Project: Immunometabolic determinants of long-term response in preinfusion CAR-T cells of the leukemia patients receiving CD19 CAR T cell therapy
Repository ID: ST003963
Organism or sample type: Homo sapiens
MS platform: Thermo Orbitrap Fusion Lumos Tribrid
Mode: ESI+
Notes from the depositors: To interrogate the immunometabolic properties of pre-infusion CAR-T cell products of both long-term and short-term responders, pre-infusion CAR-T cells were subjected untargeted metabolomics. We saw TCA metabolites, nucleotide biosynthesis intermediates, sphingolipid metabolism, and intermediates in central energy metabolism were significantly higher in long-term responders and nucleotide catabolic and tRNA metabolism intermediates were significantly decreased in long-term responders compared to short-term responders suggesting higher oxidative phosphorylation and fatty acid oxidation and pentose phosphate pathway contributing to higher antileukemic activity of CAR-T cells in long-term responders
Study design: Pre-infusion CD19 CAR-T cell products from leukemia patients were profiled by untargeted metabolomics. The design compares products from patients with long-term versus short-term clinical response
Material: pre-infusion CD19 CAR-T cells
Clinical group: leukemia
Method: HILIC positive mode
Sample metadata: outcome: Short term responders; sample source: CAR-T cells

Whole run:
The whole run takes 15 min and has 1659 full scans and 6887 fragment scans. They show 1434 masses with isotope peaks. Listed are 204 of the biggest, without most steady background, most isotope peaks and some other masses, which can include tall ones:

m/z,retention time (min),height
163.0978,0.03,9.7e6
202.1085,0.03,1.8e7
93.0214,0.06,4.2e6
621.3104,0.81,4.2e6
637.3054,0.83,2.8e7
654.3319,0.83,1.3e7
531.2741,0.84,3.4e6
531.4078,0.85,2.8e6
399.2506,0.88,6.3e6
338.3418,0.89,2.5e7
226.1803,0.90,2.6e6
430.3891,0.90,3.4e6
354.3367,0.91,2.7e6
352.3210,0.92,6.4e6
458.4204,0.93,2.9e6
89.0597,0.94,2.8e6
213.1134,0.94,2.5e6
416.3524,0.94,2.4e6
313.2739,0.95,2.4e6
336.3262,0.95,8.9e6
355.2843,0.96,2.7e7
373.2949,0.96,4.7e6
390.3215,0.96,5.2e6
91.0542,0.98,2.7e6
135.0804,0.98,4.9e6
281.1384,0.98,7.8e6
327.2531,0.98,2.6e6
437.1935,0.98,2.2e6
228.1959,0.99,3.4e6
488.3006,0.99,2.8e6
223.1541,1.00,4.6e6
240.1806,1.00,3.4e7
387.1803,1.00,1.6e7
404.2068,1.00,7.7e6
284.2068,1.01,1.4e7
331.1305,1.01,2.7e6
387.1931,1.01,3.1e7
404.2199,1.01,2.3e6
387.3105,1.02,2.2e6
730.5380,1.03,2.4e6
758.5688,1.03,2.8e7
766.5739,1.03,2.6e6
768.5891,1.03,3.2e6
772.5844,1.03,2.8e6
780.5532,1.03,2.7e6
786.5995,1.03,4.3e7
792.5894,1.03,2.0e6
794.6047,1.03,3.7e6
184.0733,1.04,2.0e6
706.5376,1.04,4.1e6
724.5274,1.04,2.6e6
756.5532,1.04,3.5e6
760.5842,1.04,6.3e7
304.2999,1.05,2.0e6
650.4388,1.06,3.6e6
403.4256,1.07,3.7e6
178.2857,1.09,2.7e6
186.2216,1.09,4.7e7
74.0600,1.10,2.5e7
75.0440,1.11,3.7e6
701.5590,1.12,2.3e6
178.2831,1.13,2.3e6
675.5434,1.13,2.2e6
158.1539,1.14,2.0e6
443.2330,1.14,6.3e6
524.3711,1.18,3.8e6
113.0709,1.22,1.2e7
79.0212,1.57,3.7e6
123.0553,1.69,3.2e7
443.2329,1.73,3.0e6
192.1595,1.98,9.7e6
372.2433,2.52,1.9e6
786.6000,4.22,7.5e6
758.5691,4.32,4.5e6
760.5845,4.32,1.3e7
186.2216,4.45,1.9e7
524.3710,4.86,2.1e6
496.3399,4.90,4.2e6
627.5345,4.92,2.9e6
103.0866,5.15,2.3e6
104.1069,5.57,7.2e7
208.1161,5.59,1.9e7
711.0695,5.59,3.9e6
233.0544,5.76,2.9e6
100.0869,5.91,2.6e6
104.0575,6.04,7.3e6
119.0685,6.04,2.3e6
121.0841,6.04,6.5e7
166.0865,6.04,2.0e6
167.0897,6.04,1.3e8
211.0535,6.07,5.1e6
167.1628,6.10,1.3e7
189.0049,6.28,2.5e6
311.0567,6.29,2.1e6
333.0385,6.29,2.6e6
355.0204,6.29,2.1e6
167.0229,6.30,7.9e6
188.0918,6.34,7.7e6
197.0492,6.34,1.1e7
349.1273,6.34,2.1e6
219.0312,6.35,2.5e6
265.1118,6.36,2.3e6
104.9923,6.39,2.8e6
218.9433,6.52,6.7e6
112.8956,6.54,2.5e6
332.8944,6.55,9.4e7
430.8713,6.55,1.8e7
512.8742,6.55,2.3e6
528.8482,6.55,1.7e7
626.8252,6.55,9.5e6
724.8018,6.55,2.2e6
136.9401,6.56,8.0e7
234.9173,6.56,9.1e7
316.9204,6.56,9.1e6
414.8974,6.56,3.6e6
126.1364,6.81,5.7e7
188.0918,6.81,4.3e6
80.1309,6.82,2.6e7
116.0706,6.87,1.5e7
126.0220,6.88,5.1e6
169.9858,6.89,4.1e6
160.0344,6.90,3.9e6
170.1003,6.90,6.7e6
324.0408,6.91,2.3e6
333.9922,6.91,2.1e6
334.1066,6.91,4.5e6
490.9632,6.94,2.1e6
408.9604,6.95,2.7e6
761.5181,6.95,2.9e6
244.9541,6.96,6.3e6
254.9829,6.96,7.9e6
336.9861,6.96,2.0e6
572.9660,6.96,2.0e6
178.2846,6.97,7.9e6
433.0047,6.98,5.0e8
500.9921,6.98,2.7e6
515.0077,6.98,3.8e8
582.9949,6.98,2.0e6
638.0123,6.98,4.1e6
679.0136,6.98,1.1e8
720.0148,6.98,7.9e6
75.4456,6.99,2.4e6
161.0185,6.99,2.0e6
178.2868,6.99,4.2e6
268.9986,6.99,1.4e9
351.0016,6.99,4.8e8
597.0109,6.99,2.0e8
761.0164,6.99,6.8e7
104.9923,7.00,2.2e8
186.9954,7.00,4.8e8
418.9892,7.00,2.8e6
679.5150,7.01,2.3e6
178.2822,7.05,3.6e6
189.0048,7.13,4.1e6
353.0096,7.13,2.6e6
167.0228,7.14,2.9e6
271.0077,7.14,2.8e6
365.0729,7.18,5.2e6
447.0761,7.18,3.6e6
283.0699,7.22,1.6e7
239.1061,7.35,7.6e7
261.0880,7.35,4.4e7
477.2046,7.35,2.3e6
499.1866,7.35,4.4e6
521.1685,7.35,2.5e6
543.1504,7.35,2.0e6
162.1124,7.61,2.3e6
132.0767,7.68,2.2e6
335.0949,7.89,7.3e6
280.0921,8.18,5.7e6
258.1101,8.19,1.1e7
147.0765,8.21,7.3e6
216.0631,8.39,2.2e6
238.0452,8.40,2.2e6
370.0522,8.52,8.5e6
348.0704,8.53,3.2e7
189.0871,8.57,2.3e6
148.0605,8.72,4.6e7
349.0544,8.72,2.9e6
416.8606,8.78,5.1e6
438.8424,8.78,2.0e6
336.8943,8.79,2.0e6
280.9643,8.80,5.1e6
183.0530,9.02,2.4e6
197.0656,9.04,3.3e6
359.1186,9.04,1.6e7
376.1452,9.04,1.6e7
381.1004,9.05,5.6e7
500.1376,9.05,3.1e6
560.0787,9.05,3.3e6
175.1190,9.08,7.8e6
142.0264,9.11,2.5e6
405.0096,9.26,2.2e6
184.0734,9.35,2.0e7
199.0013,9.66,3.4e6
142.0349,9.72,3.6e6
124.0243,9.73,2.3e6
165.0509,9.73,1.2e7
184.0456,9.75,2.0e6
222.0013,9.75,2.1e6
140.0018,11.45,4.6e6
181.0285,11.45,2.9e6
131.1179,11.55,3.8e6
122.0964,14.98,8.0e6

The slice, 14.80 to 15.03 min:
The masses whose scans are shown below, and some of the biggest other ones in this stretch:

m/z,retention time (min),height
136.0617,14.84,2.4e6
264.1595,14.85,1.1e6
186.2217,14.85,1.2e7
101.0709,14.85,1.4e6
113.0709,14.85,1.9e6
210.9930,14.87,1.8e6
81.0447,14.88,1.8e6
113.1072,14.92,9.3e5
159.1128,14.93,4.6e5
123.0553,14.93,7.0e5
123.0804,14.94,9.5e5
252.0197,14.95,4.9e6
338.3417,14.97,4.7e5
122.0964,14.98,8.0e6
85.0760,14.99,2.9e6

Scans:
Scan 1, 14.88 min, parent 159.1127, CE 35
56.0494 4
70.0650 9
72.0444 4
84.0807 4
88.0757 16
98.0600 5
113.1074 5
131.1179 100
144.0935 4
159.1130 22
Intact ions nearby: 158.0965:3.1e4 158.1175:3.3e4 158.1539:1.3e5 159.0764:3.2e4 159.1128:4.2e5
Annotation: [M+H]+ of C7H14N2O2, probably 4-(2-hydroxyethyl)piperazine-1-carbaldehyde, O=CN1CCN(CCO)CC1. Likely class: Diazinanes.
Possible structures for C7H14N2O2 [M+H]+ (probability):
  4-(2-hydroxyethyl)piperazine-1-carbaldehyde, O=CN1CCN(CCO)CC1 (73%)
  1-(2-hydroxyethyl)-3-methylpiperazin-2-one, CC1NCCN(CCO)C1=O (3%)
  not listed (24%)
Peaks:
  56.0494 C3H6N+
  70.0650 C4H8N+
  88.0757 C4H10NO+
  98.0600 C5H8NO+
  113.1074 C6H13N2+
  131.1179 C6H15N2O+
  159.1130 C7H15N2O2+ precursor

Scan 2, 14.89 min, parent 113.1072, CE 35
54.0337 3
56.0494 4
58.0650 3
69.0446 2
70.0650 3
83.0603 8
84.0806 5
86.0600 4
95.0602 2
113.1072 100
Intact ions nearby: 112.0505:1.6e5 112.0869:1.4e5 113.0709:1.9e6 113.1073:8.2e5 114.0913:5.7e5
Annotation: Tentatively 1,4-Diazabicyclo[2.2.2]octane, C1CN2CCN1CC2 or a related isomer (C6H12N2, [M+H]+). The spectrum may be mixed.
Possible structures for C6H12N2 [M+H]+ (probability):
  1,4-Diazabicyclo[2.2.2]octane, C1CN2CCN1CC2 (40%)
  not listed (60%)
Peaks:
  54.0337 C3H4N+
  56.0494 C3H6N+
  58.0650 C3H8N+
  69.0446 C3H5N2+
  70.0650 C4H8N+
  83.0603 C4H7N2+
  84.0806 C5H10N+
  113.1072 C6H13N2+ precursor

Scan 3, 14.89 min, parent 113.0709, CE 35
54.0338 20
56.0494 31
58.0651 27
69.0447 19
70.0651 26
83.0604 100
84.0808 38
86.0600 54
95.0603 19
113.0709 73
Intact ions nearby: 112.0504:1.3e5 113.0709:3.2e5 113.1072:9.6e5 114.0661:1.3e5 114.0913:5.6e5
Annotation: C5H9N2O+; most likely C5H8N2O as [M+H]+. No structure assigned. The spectrum may be mixed.
Peaks:
  54.0338 C3H4N+
  56.0494 C3H6N+
  58.0651 C3H8N+
  69.0447 C3H5N2+
  70.0651 C4H8N+
  83.0604 C4H7N2+
  86.0600 C4H8NO+
  95.0603 C5H7N2+
  113.0709 C5H9N2O+ precursor

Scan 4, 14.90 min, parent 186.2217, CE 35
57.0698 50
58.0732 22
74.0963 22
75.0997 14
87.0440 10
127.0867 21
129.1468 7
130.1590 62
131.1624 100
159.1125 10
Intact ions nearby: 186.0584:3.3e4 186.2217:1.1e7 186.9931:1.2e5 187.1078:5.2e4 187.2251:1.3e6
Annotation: The ion is C12H28N+. Some main peaks are unassigned, so the spectrum may be mixed.

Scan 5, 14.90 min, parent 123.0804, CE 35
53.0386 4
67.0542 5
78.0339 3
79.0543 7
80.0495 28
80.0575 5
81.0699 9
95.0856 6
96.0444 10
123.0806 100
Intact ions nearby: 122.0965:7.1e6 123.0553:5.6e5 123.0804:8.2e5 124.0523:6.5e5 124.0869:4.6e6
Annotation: C8H11O+; most likely C8H10O as [M+H]+. No structure assigned. The spectrum may be mixed.

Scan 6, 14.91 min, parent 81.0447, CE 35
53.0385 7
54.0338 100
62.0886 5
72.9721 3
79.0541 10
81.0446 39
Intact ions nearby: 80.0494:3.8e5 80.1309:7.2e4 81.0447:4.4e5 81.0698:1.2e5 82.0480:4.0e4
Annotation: C4H5N2+; most likely C4H4N2 as [M+H]+. No structure assigned. A better scan would help confirm this.
Possible structures (probability):
  Pyrimidine, c1cncnc1 as [M+H]+ (31%)
  1H-imidazol-5-ylmethanol, OCc1cnc[nH]1 as [M+H-H2O]+ (6%)
  Pyrazine, c1cnccn1 as [M+H]+ (3%)
  not listed (60%)
Peaks:
  54.0338 C3H4N+
  81.0446 C4H5N2+ precursor

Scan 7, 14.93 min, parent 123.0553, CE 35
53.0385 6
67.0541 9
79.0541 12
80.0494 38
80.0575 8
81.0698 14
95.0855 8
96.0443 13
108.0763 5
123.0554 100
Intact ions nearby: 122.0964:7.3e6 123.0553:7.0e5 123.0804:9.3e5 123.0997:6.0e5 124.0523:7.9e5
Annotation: Tentatively Nicotinamide, NC(=O)c1cccnc1 (C6H6N2O, [M+H]+). The spectrum may be mixed.
Possible structures for C6H6N2O [M+H]+ (probability):
  Nicotinamide, NC(=O)c1cccnc1 (51%)
  not listed (49%)
Peaks:
  53.0385 C4H5+
  67.0541 C5H7+
  80.0494 C5H6N+
  96.0443 C5H6NO+
  123.0554 C6H7N2O+ precursor

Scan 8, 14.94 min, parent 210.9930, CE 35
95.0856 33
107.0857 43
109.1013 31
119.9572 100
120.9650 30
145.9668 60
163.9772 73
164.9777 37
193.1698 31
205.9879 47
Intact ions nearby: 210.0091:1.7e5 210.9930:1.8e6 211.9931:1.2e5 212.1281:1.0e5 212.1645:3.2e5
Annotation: Reads as inorganic or metal-containing ion. A better scan would help confirm this.

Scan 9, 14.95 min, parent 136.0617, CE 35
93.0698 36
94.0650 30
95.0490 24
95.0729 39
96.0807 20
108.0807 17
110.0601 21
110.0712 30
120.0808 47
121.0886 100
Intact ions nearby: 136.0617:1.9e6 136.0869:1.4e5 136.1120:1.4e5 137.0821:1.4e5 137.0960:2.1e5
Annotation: The ion is C5H6N5+. A better scan would help confirm this. Some main peaks are unassigned, so the spectrum may be mixed.

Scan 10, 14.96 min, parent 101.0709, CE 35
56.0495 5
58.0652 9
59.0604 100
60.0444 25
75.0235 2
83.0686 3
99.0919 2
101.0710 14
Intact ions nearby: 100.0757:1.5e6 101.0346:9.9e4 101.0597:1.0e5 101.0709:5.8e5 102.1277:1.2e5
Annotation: C4H9N2O+; most likely C4H8N2O as [M+H]+. No structure assigned. Likely class: Carboxylic acids and derivatives.
Possible structures for C4H8N2O [M+H]+ (probability):
  N-(1-aminoethylidene)acetamide, CC(=O)N=C(C)N (12%)
  N-(methyliminomethyl)acetamide, CN=CNC(C)=O (5%)
  not listed (83%)
Peaks:
  56.0495 C3H6N+
  58.0652 C3H8N+
  59.0604 C2H7N2+
  60.0444 C2H6NO+
  101.0710 C4H9N2O+ precursor

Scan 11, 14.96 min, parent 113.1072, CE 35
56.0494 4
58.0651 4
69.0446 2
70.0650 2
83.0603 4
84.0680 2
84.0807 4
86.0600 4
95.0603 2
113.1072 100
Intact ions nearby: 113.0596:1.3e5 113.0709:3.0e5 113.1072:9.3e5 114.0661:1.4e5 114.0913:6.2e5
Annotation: The ion is C6H13N2+.
Peaks:
  56.0494 C3H6N+
  58.0651 C3H8N+
  69.0446 C3H5N2+
  70.0650 C4H8N+
  83.0603 C4H7N2+
  84.0807 C5H10N+
  113.1072 C6H13N2+ precursor

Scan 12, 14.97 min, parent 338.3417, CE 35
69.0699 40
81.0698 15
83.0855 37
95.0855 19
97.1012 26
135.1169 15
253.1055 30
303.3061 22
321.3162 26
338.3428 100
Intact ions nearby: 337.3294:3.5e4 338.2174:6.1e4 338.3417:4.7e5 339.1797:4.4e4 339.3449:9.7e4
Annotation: Probably FA 22:1 amide, C22H43NO, as [M+H]+.
Peaks:
  69.0699 C5H9+
  81.0698 C6H9+
  83.0855 C6H11+
  95.0855 C7H11+
  97.1012 C7H13+
  135.1169 C10H15+
  321.3162 C22H41O+
  338.3428 C22H44NO+ precursor

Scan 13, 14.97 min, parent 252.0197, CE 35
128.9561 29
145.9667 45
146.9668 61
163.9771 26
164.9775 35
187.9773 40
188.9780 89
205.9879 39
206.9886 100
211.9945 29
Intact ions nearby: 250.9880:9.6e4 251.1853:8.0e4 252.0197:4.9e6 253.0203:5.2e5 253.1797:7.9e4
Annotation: Reads as inorganic or metal-containing ion.

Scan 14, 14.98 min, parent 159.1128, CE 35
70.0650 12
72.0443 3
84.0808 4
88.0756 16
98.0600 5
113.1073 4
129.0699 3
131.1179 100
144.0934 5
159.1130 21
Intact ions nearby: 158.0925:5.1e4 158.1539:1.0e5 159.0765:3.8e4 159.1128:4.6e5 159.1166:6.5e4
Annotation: [M+H]+ of C7H14N2O2, probably 4-(2-hydroxyethyl)piperazine-1-carbaldehyde, O=CN1CCN(CCO)CC1. Likely class: Diazinanes.
Possible structures for C7H14N2O2 [M+H]+ (probability):
  4-(2-hydroxyethyl)piperazine-1-carbaldehyde, O=CN1CCN(CCO)CC1 (73%)
  1-(2-hydroxyethyl)-3-methylpiperazin-2-one, CC1NCCN(CCO)C1=O (3%)
  not listed (24%)
Peaks:
  70.0650 C4H8N+
  84.0808 C5H10N+
  88.0756 C4H10NO+
  98.0600 C5H8NO+
  113.1073 C6H13N2+
  131.1179 C6H15N2O+
  159.1130 C7H15N2O2+ precursor

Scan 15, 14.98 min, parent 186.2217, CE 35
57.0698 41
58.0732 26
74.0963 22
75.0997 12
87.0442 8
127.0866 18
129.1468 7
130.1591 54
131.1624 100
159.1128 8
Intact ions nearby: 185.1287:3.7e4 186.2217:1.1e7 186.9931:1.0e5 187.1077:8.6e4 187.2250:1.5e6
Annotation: The ion is C12H28N+. Some main peaks are unassigned, so the spectrum may be mixed.

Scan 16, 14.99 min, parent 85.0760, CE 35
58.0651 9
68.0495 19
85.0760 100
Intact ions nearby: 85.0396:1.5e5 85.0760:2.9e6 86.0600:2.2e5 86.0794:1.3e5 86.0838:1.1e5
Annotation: C4H9N2+; most likely C4H8N2 as [M+H]+. No structure assigned.
Possible structures for C4H8N2 [M+H]+ (probability):
  4-aminobutanenitrile, N#CCCCN (12%)
  3,4-dihydro-2H-pyrrol-5-amine, NC1=NCCC1 (4%)
  not listed (84%)
Peaks:
  58.0651 C3H8N+
  68.0495 C4H6N+
  85.0760 C4H9N2+ precursor

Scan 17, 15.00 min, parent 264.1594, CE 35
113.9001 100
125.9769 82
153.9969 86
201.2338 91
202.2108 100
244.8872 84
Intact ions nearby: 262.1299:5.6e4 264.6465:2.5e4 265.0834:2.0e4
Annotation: The ion is C15H22NO3+. A better scan would help confirm this. Some main peaks are unassigned, so the spectrum may be mixed.

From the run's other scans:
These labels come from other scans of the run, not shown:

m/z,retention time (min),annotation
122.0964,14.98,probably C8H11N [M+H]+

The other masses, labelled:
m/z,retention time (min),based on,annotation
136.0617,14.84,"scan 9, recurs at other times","probably C5H6N5+ (the spectrum may be mixed) (perhaps background, or a peak's tail)"
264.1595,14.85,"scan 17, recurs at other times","probably C15H22NO3+ (the spectrum may be mixed) (perhaps background, or a peak's tail)"
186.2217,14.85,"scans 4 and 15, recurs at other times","probably C12H28N+ (the spectrum may be mixed) (perhaps background, or a peak's tail)"
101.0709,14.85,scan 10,probably C4H8N2O [M+H]+
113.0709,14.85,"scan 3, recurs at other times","probably C5H8N2O [M+H]+ (the spectrum may be mixed) (perhaps background, or a peak's tail)"
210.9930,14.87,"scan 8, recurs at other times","probably an inorganic or metal-containing ion (perhaps background, or a peak's tail)"
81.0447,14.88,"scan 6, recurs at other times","probably C4H4N2 [M+H]+ (perhaps background, or a peak's tail)"
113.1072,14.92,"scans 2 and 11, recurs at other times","tentatively 1,4-Diazabicyclo[2.2.2]octane or an isomer, C6H12N2 [M+H]+ (the spectrum may be mixed), usually a lab contaminant (perhaps background, or a peak's tail)"
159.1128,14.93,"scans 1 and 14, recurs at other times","likely 4-(2-hydroxyethyl)piperazine-1-carbaldehyde, C7H14N2O2 [M+H]+, usually a lab contaminant (perhaps background, or a peak's tail)"
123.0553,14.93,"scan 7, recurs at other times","tentatively Nicotinamide, C6H6N2O [M+H]+ (the spectrum may be mixed) (perhaps background, or a peak's tail)"
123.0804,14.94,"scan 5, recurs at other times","probably C8H10O [M+H]+ (the spectrum may be mixed) (perhaps background, or a peak's tail)"
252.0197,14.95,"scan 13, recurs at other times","probably an inorganic or metal-containing ion (perhaps background, or a peak's tail)"
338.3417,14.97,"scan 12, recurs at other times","likely FA 22:1 amide, C22H43NO [M+H]+, usually a lab contaminant (perhaps background, or a peak's tail)"
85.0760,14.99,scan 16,probably C4H8N2 [M+H]+